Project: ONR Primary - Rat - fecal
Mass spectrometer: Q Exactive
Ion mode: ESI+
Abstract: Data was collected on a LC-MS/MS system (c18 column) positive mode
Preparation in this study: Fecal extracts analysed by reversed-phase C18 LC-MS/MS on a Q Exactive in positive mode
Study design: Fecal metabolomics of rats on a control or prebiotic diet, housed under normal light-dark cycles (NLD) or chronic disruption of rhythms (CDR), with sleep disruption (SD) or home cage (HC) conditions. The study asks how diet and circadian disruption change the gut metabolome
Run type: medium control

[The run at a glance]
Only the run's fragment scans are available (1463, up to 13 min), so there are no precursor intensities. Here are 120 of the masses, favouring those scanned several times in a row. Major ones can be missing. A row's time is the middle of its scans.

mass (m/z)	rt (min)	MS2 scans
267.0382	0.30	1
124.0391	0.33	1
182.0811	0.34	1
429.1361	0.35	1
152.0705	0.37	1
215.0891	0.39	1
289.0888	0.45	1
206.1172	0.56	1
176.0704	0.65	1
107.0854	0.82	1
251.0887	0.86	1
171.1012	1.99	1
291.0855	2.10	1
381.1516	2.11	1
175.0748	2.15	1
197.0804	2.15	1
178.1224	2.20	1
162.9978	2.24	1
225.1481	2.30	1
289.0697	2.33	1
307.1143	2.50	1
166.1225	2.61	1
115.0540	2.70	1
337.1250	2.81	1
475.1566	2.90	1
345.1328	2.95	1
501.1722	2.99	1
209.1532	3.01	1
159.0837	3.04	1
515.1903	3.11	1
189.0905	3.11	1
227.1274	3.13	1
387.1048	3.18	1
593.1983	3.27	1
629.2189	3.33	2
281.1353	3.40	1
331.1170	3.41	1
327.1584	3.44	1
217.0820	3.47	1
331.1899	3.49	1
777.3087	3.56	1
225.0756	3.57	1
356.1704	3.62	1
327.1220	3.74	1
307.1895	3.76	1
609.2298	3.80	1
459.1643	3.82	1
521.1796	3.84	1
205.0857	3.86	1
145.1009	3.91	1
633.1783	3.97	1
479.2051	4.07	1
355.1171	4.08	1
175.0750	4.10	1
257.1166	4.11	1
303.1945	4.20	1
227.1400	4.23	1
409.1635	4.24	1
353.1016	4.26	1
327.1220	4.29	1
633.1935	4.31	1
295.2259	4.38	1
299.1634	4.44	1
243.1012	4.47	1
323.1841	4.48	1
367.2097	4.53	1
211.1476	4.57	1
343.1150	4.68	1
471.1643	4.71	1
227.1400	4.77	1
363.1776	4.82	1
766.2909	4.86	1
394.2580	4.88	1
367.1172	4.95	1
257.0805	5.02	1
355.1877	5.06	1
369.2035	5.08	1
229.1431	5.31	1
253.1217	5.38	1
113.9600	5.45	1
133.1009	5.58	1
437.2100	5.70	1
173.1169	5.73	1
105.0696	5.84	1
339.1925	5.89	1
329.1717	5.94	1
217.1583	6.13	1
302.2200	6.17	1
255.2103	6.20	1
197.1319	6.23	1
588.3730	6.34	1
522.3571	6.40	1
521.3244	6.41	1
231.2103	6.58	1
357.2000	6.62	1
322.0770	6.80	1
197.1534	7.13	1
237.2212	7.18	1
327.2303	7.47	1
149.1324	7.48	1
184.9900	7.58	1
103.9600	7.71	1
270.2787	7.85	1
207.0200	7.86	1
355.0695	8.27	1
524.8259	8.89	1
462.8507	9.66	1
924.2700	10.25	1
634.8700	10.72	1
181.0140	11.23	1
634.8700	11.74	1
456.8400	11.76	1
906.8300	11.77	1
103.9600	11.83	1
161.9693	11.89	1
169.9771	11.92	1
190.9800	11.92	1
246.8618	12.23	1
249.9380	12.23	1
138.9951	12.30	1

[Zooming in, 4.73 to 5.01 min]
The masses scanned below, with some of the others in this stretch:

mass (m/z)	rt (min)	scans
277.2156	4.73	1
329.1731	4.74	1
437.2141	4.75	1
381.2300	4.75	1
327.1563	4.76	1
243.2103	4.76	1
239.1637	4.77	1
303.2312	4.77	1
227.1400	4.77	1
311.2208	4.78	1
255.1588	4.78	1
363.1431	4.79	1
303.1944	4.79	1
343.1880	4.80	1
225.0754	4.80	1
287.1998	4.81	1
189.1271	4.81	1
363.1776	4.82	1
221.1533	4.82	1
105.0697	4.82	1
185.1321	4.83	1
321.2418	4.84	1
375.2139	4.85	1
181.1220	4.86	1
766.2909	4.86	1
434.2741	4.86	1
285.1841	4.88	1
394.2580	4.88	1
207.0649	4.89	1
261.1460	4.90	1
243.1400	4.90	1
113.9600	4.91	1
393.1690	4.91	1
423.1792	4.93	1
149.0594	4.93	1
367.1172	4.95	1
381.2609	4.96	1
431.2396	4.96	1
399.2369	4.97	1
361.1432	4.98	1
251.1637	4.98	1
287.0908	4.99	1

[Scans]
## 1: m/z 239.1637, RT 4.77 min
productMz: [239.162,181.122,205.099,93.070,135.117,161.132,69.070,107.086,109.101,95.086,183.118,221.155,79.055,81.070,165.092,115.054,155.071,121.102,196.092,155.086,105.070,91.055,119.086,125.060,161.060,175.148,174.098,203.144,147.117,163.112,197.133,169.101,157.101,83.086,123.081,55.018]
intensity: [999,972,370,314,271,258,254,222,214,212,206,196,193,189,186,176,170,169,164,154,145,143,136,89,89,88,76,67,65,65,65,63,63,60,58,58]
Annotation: Mass differences fit H2O to 221.155. Low-mass fragments fit 163.112 C11H15O+, 161.132 C12H17+, 147.117 C11H15+, 135.117 C10H15+, 125.060 C7H9O2+, 121.102 C9H13+, 119.086 C9H11+, 109.101 C8H13+, 107.086 C8H11+, 105.070 C8H9+, 95.086 C7H11+, 93.070 C7H9+, 91.055 C7H7+, 83.086 C6H11+, 81.070 C6H9+, 69.070 C5H9+.

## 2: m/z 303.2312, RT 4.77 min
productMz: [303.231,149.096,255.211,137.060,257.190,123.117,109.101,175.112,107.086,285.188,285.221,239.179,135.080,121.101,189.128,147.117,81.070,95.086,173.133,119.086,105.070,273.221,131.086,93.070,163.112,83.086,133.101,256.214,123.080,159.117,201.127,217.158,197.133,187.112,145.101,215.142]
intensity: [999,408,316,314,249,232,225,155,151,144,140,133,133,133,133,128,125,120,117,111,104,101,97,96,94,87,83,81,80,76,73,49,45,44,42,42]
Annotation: The ion is C20H31O2+.
Peaks:
  81.070: C6H9+
  83.086: C6H11+
  93.070: C7H9+
  95.086: C7H11+
  105.070: C8H9+ (loss of C12H22O2)
  107.086: C8H11+ (loss of C12H20O2)
  109.101: C8H13+ (loss of C12H18O2)
  119.086: C9H11+ (loss of C11H20O2)
  121.101: C9H13+ (loss of C11H18O2)
  123.080: C8H11O+ (loss of C12H20O)
  123.117: C9H15+ (loss of C11H16O2)
  131.086: C10H11+ (loss of C10H20O2)
  133.101: C10H13+ (loss of C10H18O2)
  135.080: C9H11O+ (loss of C11H20O)
  137.060: C8H9O2+ (loss of C12H22)
  145.101: C11H13+ (loss of C9H18O2)
  147.117: C11H15+ (loss of C9H16O2)
  149.096: C10H13O+ (loss of C10H18O)
  159.117: C12H15+ (loss of C8H16O2)
  163.112: C11H15O+ (loss of C9H16O)
  173.133: C13H17+ (loss of C7H14O2)
  175.112: C12H15O+ (loss of C8H16O)
  187.112: C13H15O+ (loss of C7H16O)
  189.128: C13H17O+ (loss of C7H14O)
  201.127: C14H17O+ (loss of C6H14O)
  239.179: C18H23+
  255.211: C19H27+ (loss of CH4O2)
  257.190: C18H25O+ (loss of C2H6O)
  273.221: C19H29O+ (loss of CH2O)
  285.221: C20H29O+ (loss of H2O)
  303.231: precursor

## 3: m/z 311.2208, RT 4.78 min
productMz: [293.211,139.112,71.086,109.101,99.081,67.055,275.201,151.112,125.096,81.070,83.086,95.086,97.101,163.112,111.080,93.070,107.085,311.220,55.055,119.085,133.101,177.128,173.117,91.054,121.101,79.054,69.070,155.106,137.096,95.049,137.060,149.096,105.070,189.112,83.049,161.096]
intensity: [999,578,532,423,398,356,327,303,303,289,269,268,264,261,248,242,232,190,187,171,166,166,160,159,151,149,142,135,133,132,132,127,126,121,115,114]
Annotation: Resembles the [M+H]+ spectrum of FA 18:3;O (m/z 295.2268); the precursor differs by +O. Likely C18H30O4, observed as [M+H]+. Treat the relationship as a lead only.
Peaks:
  55.055: C4H7+
  67.055: C5H7+
  69.070: C5H9+
  71.086: C5H11+
  79.054: C6H7+
  81.070: C6H9+
  83.049: C5H7O+
  83.086: C6H11+
  91.054: C7H7+
  93.070: C7H9+
  95.049: C6H7O+
  95.086: C7H11+
  97.101: C7H13+
  99.081: C6H11O+
  105.070: C8H9+
  107.085: C8H11+
  109.101: C8H13+
  111.080: C7H11O+
  119.085: C9H11+ (loss of C9H20O4)
  121.101: C9H13+ (loss of C9H18O4)
  125.096: C8H13O+ (loss of C10H18O3)
  133.101: C10H13+ (loss of C8H18O4)
  137.096: C9H13O+ (loss of C9H18O3)
  139.112: C9H15O+ (loss of C9H16O3)
  149.096: C10H13O+ (loss of C8H18O3)
  151.112: C10H15O+ (loss of C8H16O3)
  161.096: C11H13O+
  163.112: C11H15O+ (loss of C7H16O3)
  177.128: C12H17O+ (loss of C6H14O3)
  293.211: C18H29O3+ (loss of H2O)
  311.220: precursor

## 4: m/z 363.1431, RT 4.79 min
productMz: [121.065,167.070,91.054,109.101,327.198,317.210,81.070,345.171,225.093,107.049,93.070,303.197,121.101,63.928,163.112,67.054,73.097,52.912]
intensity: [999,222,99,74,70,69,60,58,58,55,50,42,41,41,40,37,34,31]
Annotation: Best ion formula, uncertain: C19H23O7+.
Ranked candidates for C19H22O7 [M+H]+:
  Ligstroside-aglycone, CC=C1C(O)OC=C(C(=O)OC)C1CC(=O)OCCc1ccc(O)cc1 (0.12)
  COC(=O)C1=COC(C)C(C=O)C1CC(=O)OCCc1ccc(O)cc1 (0.08)
  other (0.80)
Peaks:
  81.070: C6H9+
  91.054: C7H7+
  93.070: C7H9+
  107.049: C7H7O+
  109.101: C8H13+
  121.065: C8H9O+
  121.101: C9H13+
  167.070: C9H11O3+ (loss of C10H12O4)

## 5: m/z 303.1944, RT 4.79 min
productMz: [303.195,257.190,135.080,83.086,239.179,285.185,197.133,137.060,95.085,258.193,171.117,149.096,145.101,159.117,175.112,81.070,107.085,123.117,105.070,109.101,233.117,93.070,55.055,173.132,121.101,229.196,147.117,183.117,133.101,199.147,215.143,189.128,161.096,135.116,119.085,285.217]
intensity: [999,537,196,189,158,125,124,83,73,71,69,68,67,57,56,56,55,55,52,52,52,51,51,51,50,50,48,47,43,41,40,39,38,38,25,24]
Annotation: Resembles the [M+H-H2O]+ spectrum of 7-hydroxy-1,4a-dimethyl-9-oxo-7-propan-2-yl-2,3,4,4b,5,6,10,10a-octahydrophenanthrene-1-carboxylic acid (CC(C)C1(O)C=C2C(=O)CC3C(C)(C(=O)O)CCCC3(C)C2CC1, m/z 317.2111); the precursor differs by -CH2. Ion formula C19H27O3+. The link is tentative.
Peaks:
  81.070: C6H9+
  93.070: C7H9+
  95.085: C7H11+
  105.070: C8H9+ (loss of C11H18O3)
  107.085: C8H11+ (loss of C11H16O3)
  109.101: C8H13+ (loss of C11H14O3)
  119.085: C9H11+ (loss of C10H16O3)
  121.101: C9H13+ (loss of C10H14O3)
  123.117: C9H15+ (loss of C10H12O3)
  133.101: C10H13+ (loss of C9H14O3)
  135.080: C9H11O+ (loss of C10H16O2)
  135.116: C10H15+ (loss of C9H12O3)
  145.101: C11H13+ (loss of C8H14O3)
  147.117: C11H15+ (loss of C8H12O3)
  149.096: C10H13O+ (loss of C9H14O2)
  159.117: C12H15+ (loss of C7H12O3)
  161.096: C11H13O+ (loss of C8H14O2)
  173.132: C13H17+ (loss of C6H10O3)
  175.112: C12H15O+ (loss of C7H12O2)
  183.117: C14H15+ (loss of C5H12O3)
  189.128: C13H17O+ (loss of C6H10O2)
  197.133: C15H17+ (loss of C4H10O3)
  199.147: C15H19+ (loss of C4H8O3)
  215.143: C15H19O+ (loss of C4H8O2)
  233.117: C14H17O3+ (loss of C5H10)
  239.179: C18H23+ (loss of CH2O2 + H2O)
  257.190: C18H25O+ (loss of CH2O2)
  285.185: C19H25O2+ (loss of H2O)
  303.195: precursor

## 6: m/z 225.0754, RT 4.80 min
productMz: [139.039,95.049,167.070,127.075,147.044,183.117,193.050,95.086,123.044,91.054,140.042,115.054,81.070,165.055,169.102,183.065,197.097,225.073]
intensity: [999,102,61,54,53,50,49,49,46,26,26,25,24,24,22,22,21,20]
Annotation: The ion is C11H13O5+.
Ranked candidates for C11H14O6 [M+H-H2O]+:
  Elenolic acid, COC(=O)C1=COC(C)C(C=O)C1CC(=O)O (0.44)
  COC(=O)C1=COC(O)C2C(C)OC(=O)CC12 (0.03)
  other (0.53)
Peaks:
  95.049: C6H7O+ (loss of C5H6O4)
  95.086: C7H11+ (loss of C4H2O5)
  123.044: C7H7O2+ (loss of C4H6O3)
  127.075: C7H11O2+ (loss of C4H2O3)
  139.039: C7H7O3+ (loss of C4H6O2)
  147.044: C9H7O2+ (loss of C2H6O3)
  167.070: C9H11O3+ (loss of C2H2O2)
  193.050: C10H9O4+ (loss of CH4O)

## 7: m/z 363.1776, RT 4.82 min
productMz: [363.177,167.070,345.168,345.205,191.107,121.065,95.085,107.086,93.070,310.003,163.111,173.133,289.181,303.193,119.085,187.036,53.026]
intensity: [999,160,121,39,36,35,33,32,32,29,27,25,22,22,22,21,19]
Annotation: Best ion formula, uncertain: C18H28NaO6+.
Peaks:
  93.070: C7H9+
  95.085: C7H11+
  107.086: C8H11+
  119.085: C9H11+
  121.065: C8H9O+
  163.111: C11H15O+
  167.070: C9H11O3+ (loss of C9H17NaO3)
  173.133: C13H17+ (loss of C5H11NaO6)
  187.036: C9H8NaO3+ (loss of C9H20O3)
  191.107: C12H15O2+ (loss of C6H13NaO4)
  345.168: C18H26NaO5+ (loss of H2O)
  363.177: precursor

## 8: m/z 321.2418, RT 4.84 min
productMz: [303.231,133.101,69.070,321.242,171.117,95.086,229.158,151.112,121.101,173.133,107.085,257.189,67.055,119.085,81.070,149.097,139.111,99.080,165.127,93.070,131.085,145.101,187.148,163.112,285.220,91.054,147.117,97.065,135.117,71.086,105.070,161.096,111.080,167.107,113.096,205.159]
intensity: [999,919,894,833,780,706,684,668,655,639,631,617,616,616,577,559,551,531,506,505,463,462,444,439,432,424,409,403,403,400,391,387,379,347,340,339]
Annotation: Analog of FA 20:4; mass difference +15.9949, +O. That gives C20H32O3 ([M+H]+). The link is tentative.
Peaks:
  67.055: C5H7+
  69.070: C5H9+
  71.086: C5H11+
  81.070: C6H9+
  91.054: C7H7+
  93.070: C7H9+
  95.086: C7H11+
  97.065: C6H9O+
  99.080: C6H11O+
  105.070: C8H9+
  107.085: C8H11+
  111.080: C7H11O+
  113.096: C7H13O+
  119.085: C9H11+
  121.101: C9H13+
  131.085: C10H11+ (loss of C10H22O3)
  133.101: C10H13+ (loss of C10H20O3)
  135.117: C10H15+ (loss of C10H18O3)
  139.111: C9H15O+ (loss of C11H18O2)
  145.101: C11H13+ (loss of C9H20O3)
  147.117: C11H15+ (loss of C9H18O3)
  149.097: C10H13O+ (loss of C10H20O2)
  151.112: C10H15O+ (loss of C10H18O2)
  161.096: C11H13O+ (loss of C9H20O2)
  163.112: C11H15O+ (loss of C9H18O2)
  165.127: C11H17O+ (loss of C9H16O2)
  167.107: C10H15O2+ (loss of C10H18O)
  171.117: C13H15+
  173.133: C13H17+ (loss of C7H16O3)
  303.231: C20H31O2+ (loss of H2O)
  321.242: precursor

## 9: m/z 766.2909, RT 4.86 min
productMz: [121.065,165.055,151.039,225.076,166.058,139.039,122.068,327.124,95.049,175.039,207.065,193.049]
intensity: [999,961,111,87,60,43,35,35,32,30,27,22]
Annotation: C36H48NO17+; most likely C36H44O17 as [M+NH4]+. No structure assigned.
Peaks:
  121.065: C8H9O+
  139.039: C7H7O3+
  151.039: C8H7O3+
  165.055: C9H9O3+
  225.076: C11H13O5+

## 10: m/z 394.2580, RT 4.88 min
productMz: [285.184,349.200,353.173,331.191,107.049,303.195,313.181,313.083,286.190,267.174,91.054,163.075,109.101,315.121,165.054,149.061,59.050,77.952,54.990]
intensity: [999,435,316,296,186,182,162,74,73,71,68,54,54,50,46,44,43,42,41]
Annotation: C22H36NO5+; most likely C22H32O5 as [M+NH4]+. No structure assigned.
Ranked candidates for C22H32O5 [M+NH4]+:
  CCOC1C=C(CCC2(C)C(C)CCC3(C)C(C(=O)O)=CCCC32)C(=O)O1 (0.07)
  CCOC1OC(=O)C2=C1C1(C)CCC3C(C)(C(=O)O)CCCC3(C)C1CC2 (in silico) (0.04)
  CCOC12CC3C(CCC4C(C)(C(=O)O)CCCC34C)C(C)C1=CC(=O)O2 (in silico) (0.03)
  other (0.86)
Peaks:
  59.050: C3H7O+
  91.054: C7H7+
  107.049: C7H7O+
  109.101: C8H13+
  163.075: C10H11O2+
  165.054: C9H9O3+
  267.174: C19H23O+
  285.184: C19H25O2+
  303.195: C19H27O3+ (loss of C3H9NO2)
  313.181: C20H25O3+
  331.191: C20H27O4+
  349.200: C20H29O5+ (loss of C2H7N)

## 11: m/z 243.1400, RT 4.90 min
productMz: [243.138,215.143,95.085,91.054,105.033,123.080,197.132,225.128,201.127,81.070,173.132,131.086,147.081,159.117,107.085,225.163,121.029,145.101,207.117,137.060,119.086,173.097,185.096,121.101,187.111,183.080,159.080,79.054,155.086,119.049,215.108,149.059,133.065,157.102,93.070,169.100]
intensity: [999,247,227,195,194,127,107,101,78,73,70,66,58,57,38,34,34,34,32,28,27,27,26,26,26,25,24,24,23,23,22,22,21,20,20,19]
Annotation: Low-mass fragments fit 159.117 C12H15+, 155.086 C12H11+, 145.101 C11H13+, 137.060 C8H9O2+, 123.080 C8H11O+, 121.101 C9H13+, 119.086 C9H11+, 107.085 C8H11+, 95.085 C7H11+, 93.070 C7H9+, 81.070 C6H9+, 79.054 C6H7+.

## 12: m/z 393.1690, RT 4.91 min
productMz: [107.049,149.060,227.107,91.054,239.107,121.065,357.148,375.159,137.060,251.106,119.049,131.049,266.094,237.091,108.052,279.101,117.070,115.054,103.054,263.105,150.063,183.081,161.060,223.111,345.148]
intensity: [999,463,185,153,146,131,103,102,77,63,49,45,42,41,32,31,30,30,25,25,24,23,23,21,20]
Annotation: The ion is C24H25O5+.
Peaks:
  91.054: C7H7+
  107.049: C7H7O+
  119.049: C8H7O+
  121.065: C8H9O+
  131.049: C9H7O+
  137.060: C8H9O2+
  149.060: C9H9O2+
  227.107: C15H15O2+ (loss of C9H10O3)
  237.091: C16H13O2+ (loss of C8H12O3)
  239.107: C16H15O2+ (loss of C8H10O3)
  251.106: C17H15O2+ (loss of C7H10O3)
  357.148: C24H21O3+ (loss of 2 H2O)
  375.159: C24H23O4+ (loss of H2O)

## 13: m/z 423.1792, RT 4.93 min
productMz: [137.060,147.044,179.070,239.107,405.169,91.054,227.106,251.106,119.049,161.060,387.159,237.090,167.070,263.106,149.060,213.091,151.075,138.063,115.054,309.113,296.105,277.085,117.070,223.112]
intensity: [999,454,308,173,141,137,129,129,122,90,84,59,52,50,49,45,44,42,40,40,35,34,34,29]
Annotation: The ion is C25H27O6+.
Peaks:
  91.054: C7H7+
  115.054: C9H7+
  119.049: C8H7O+
  137.060: C8H9O2+
  147.044: C9H7O2+
  149.060: C9H9O2+
  151.075: C9H11O2+
  161.060: C10H9O2+
  167.070: C9H11O3+
  179.070: C10H11O3+
  213.091: C14H13O2+
  227.106: C15H15O2+ (loss of C10H12O4)
  239.107: C16H15O2+ (loss of C9H12O4)
  251.106: C17H15O2+ (loss of C8H12O4)
  263.106: C18H15O2+ (loss of C7H12O4)
  309.113: C19H17O4+ (loss of C6H10O2)
  387.159: C25H23O4+ (loss of 2 H2O)
  405.169: C25H25O5+ (loss of H2O)

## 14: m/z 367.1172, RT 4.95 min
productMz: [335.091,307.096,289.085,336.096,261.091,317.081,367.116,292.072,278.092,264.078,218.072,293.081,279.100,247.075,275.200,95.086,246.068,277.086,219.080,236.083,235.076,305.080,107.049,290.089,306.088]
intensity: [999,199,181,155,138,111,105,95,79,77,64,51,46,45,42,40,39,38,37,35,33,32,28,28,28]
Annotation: The ion is C21H19O6+.
Peaks:
  95.086: C7H11+
  247.075: C17H11O2+ (loss of C4H8O4)
  261.091: C18H13O2+ (loss of C3H6O4)
  289.085: C19H13O3+ (loss of C2H6O3)
  293.081: C18H13O4+ (loss of C3H6O2)
  307.096: C19H15O4+ (loss of C2H4O2)
  317.081: C20H13O4+
  335.091: C20H15O5+ (loss of CH4O)
  367.116: precursor

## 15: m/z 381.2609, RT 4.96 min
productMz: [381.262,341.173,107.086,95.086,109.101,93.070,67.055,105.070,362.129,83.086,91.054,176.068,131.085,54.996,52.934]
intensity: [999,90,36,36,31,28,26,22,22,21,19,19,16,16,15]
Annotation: Low-mass fragments fit 131.085 C10H11+, 109.101 C8H13+, 107.086 C8H11+, 105.070 C8H9+, 95.086 C7H11+, 93.070 C7H9+, 91.054 C7H7+, 67.055 C5H7+. Commonly read as 91.054 (benzyl or tropylium), though other structures fit.

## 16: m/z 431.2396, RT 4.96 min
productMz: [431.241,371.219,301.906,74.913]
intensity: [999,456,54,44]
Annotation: The ion is C23H36NaO6+.
Peaks:
  371.219: C21H32NaO4+ (loss of C2H4O2)
  431.241: precursor

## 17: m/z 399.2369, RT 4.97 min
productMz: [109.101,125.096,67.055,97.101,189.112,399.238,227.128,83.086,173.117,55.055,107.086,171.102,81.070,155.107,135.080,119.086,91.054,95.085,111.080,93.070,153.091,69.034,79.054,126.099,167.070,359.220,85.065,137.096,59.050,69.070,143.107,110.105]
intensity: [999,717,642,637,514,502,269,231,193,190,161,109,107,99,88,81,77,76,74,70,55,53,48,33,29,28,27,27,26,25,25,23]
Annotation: The ion is C21H35O7+.
Peaks:
  55.055: C4H7+
  67.055: C5H7+
  69.034: C4H5O+
  79.054: C6H7+
  81.070: C6H9+
  83.086: C6H11+
  91.054: C7H7+
  93.070: C7H9+
  95.085: C7H11+
  97.101: C7H13+
  107.086: C8H11+
  109.101: C8H13+
  111.080: C7H11O+
  119.086: C9H11+
  125.096: C8H13O+
  135.080: C9H11O+
  153.091: C9H13O2+
  155.107: C9H15O2+
  171.102: C9H15O3+
  173.117: C9H17O3+
  189.112: C9H17O4+
  227.128: C12H19O4+ (loss of C9H16O3)
  399.238: precursor

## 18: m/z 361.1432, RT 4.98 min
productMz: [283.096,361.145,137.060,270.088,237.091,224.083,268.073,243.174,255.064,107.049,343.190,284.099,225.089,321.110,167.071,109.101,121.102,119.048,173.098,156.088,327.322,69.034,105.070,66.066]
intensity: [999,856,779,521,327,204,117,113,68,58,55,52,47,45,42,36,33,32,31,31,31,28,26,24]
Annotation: Mass differences fit C6H6 to 283.096. Low-mass fragments fit 137.060 C8H9O2+, 107.049 C7H7O+.

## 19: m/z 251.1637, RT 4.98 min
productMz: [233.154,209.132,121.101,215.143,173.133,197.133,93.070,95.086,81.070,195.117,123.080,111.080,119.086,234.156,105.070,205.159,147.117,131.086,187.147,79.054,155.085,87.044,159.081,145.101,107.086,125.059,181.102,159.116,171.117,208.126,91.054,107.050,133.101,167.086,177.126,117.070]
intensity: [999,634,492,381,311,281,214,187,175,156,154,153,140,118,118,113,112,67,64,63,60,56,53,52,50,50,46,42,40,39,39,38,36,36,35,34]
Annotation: C15H23O3+; most likely C15H22O3 as [M+H]+. No structure assigned.
Peaks:
  79.054: C6H7+ (loss of C9H16O3)
  81.070: C6H9+ (loss of C9H14O3)
  87.044: C4H7O2+ (loss of C11H16O)
  93.070: C7H9+ (loss of C8H14O3)
  95.086: C7H11+ (loss of C8H12O3)
  105.070: C8H9+ (loss of C7H14O3)
  107.086: C8H11+ (loss of C7H12O3)
  111.080: C7H11O+ (loss of C8H12O2)
  119.086: C9H11+ (loss of C6H12O3)
  121.101: C9H13+ (loss of C6H10O3)
  123.080: C8H11O+ (loss of C7H12O2)
  125.059: C7H9O2+ (loss of C8H14O)
  131.086: C10H11+ (loss of C5H12O3)
  145.101: C11H13+ (loss of C4H10O3)
  147.117: C11H15+ (loss of C4H8O3)
  155.085: C12H11+
  159.116: C12H15+ (loss of C3H8O3)
  173.133: C13H17+ (loss of C2H6O3)
  181.102: C14H13+
  187.147: C14H19+ (loss of CH2O2 + H2O)
  197.133: C15H17+ (loss of 3 H2O)
  205.159: C14H21O+ (loss of CH2O2)
  215.143: C15H19O+ (loss of 2 H2O)
  233.154: C15H21O2+ (loss of H2O)

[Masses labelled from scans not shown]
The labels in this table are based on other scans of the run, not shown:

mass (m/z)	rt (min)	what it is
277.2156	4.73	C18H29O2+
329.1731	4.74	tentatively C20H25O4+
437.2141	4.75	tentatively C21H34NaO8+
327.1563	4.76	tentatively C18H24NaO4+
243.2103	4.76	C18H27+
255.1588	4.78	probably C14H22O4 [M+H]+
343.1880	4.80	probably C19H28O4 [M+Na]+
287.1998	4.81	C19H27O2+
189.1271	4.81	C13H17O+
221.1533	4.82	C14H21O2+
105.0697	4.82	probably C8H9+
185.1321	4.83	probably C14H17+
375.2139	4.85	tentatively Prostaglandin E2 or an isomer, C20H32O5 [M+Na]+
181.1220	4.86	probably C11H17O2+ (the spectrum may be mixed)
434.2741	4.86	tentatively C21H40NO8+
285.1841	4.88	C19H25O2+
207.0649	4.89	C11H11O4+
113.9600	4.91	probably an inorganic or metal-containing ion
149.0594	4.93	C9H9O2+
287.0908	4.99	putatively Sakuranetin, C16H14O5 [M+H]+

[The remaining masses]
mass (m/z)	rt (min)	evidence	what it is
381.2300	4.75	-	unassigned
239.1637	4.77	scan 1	unassigned
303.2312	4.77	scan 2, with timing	probably [M+H-H2O]+ of the molecule that gives 321.2418 (C20H32O3)
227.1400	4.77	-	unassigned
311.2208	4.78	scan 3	probably C18H30O4 [M+H]+
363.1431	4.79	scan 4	tentatively C19H23O7+
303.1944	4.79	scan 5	C19H27O3+
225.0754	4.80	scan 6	C11H13O5+
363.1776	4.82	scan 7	tentatively C18H28NaO6+
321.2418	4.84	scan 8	probably C20H32O3 [M+H]+
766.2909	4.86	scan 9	probably C36H44O17 [M+NH4]+
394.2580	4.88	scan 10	probably C22H32O5 [M+NH4]+
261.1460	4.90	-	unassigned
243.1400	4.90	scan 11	unassigned
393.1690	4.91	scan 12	C24H25O5+
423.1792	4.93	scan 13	C25H27O6+
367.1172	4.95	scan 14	C21H19O6+
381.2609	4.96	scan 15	unassigned
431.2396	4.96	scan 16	C23H36NaO6+
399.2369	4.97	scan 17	C21H35O7+
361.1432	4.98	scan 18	unassigned
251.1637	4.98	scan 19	probably C15H22O3 [M+H]+

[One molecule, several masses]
- At 4.84 min, 2 masses probably come from one molecule, C20H32O3: 321.2418 [M+H]+ and 303.2312 [M+H-H2O]+.